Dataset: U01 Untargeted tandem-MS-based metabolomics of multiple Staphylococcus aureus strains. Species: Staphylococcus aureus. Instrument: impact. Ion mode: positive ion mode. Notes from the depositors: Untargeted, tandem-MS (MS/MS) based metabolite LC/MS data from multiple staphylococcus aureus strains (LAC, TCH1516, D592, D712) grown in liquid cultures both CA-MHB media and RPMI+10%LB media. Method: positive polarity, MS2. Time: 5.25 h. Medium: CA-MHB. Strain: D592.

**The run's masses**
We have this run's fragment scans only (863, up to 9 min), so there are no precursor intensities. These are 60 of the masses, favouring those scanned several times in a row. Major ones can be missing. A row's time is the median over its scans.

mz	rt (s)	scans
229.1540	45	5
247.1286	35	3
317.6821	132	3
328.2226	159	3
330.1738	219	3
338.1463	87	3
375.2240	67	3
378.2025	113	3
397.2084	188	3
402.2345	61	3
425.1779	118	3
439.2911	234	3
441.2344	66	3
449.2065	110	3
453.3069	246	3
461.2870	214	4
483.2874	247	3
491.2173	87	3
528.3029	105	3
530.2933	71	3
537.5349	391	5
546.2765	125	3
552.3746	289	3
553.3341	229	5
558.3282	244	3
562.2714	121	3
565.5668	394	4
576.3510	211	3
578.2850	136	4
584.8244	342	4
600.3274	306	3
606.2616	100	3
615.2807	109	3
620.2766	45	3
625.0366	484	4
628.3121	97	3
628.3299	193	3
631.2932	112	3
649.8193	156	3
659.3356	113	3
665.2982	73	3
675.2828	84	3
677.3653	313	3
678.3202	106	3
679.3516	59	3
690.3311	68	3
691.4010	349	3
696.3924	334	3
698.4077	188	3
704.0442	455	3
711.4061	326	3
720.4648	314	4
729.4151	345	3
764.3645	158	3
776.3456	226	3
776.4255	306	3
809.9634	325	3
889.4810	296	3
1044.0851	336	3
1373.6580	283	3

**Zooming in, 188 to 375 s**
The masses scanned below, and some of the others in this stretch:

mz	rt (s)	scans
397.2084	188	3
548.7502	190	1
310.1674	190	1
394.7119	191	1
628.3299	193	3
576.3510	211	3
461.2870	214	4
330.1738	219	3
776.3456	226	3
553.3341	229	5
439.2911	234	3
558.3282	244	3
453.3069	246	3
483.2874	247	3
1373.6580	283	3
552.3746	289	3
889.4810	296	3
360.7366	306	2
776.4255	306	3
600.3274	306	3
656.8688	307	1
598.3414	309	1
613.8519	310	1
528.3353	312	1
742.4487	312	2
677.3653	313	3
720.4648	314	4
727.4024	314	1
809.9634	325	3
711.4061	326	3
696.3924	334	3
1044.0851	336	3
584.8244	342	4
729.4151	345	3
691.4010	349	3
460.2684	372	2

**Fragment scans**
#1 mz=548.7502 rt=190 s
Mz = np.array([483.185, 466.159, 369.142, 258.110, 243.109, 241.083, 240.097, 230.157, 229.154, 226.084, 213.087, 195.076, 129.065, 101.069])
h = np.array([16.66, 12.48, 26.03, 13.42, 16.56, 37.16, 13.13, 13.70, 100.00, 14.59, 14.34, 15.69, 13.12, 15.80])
Small ions: 101.069 C4H9N2O+.

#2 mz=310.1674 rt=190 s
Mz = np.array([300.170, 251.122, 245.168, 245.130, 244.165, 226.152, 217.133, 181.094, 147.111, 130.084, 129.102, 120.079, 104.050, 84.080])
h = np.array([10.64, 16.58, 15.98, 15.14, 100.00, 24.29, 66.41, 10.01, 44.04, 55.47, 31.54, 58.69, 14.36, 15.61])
Small ions: 129.102 C6H13N2O+, 104.050 C7H6N+, 84.080 C5H10N+.

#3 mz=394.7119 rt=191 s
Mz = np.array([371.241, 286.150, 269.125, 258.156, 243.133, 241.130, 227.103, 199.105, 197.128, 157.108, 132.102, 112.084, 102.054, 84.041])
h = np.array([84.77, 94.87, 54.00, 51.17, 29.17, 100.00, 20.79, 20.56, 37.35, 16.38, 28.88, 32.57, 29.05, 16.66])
Small ions: 102.054 C4H8NO2+.

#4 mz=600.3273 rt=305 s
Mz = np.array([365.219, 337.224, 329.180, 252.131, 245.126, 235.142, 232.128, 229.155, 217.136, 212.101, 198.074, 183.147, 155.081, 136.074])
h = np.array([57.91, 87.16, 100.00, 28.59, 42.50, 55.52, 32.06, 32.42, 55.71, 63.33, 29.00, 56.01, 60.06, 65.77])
Not annotated.

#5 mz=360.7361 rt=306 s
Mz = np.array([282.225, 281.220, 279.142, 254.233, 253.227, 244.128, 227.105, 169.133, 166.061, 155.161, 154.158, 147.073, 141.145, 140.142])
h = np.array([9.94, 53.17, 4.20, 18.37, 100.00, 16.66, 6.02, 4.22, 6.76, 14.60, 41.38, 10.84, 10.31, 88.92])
Small ions: 154.158 C10H20N+, 140.142 C9H18N+.

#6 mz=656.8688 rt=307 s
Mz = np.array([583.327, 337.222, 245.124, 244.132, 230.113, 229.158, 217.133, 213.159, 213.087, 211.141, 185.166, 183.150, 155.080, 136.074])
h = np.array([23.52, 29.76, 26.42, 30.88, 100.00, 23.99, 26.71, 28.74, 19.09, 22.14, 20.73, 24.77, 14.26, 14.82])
No annotation.

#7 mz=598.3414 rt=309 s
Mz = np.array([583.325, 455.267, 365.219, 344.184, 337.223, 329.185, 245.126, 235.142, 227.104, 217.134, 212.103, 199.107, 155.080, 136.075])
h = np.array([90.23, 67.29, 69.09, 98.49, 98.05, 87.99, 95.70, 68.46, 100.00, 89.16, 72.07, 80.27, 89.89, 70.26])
Unassigned.

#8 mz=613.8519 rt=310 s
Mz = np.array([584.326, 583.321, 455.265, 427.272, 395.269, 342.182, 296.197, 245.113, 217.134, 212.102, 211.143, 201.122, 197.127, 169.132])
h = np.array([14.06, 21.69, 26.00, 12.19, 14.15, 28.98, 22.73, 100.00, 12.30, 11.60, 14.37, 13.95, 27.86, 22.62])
Unknown.

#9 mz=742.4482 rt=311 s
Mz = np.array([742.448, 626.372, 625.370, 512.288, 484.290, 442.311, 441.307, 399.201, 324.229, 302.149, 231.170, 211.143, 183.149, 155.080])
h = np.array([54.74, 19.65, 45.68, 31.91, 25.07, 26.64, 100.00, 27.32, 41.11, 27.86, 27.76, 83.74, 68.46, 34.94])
Tentatively CCC(C)C(NC(=O)C(NC(=O)C1CCCN1C(=O)C(Cc1ccccc1)NC(=O)C1CCCN1C(=O)CN)C(C)CC)C(=O)NC(C(=O)O)C(C)C or a related isomer (C38H59N7O8, [M+H]+). Confidence 0.52. Class: Polypeptides.
Structure candidates for C38H59N7O8 [M+H]+, most likely first:
  CCC(C)C(NC(=O)C(NC(=O)C1CCCN1C(=O)C(Cc1ccccc1)NC(=O)C1CCCN1C(=O)CN)C(C)CC)C(=O)NC(C(=O)O)C(C)C, p=0.42
  CCC(C)C(NC(=O)C1CCCN1C(=O)C(Cc1ccccc1)NC(=O)C1CCCN1C(=O)CN)C(=O)NC(CC(C)C)C(=O)NC(C(=O)O)C(C)C, p=0.12
  not listed, p=0.46

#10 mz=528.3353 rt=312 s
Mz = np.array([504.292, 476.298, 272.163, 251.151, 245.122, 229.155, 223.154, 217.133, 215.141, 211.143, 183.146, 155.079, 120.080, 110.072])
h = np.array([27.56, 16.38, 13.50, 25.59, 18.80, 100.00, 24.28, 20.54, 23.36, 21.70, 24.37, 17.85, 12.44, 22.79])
Unassigned.

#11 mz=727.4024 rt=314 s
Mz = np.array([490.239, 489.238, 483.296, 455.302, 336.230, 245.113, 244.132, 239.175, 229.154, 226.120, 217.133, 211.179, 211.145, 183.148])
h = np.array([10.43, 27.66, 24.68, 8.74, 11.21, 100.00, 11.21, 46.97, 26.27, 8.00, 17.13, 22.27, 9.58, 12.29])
Tentative composition C37H55N6O9+. Confidence 0.64.

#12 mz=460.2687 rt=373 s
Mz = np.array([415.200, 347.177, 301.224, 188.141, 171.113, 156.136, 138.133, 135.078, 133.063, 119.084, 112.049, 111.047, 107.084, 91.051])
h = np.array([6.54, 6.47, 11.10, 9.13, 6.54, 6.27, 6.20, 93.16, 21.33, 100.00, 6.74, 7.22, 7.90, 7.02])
Composition C26H38NO6+; not identified further. Confidence 0.90.

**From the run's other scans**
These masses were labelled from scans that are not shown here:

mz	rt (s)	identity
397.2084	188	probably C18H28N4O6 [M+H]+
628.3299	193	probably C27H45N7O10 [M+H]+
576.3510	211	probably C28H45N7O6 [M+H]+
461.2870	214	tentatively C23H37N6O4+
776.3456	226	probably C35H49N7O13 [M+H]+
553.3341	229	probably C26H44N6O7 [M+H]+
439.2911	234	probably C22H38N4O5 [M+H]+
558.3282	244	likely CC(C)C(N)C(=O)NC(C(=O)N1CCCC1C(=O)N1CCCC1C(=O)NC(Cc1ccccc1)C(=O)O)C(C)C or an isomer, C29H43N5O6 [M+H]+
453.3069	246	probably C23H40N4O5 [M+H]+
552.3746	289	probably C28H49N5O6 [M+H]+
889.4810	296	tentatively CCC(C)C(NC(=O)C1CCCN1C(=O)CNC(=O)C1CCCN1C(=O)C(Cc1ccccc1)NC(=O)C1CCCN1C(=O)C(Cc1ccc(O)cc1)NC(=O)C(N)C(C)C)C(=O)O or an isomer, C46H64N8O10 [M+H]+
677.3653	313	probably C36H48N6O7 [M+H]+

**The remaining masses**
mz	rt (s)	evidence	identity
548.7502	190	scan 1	unlabelled
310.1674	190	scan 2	unlabelled
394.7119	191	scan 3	unlabelled
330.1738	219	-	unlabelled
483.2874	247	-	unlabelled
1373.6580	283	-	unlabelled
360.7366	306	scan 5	unlabelled
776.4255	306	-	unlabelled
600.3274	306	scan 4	unlabelled
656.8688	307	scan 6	unlabelled
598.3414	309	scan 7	unlabelled
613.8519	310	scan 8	unlabelled
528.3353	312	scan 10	unlabelled
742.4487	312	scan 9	tentatively CCC(C)C(NC(=O)C(NC(=O)C1CCCN1C(=O)C(Cc1ccccc1)NC(=O)C1CCCN1C(=O)CN)C(C)CC)C(=O)NC(C(=O)O)C(C)C or an isomer, C38H59N7O8 [M+H]+
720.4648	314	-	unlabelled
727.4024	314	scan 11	tentatively C37H55N6O9+
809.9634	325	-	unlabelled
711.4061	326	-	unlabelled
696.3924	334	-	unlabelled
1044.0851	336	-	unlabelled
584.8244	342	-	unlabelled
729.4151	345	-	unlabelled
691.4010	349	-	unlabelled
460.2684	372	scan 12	C26H38NO6+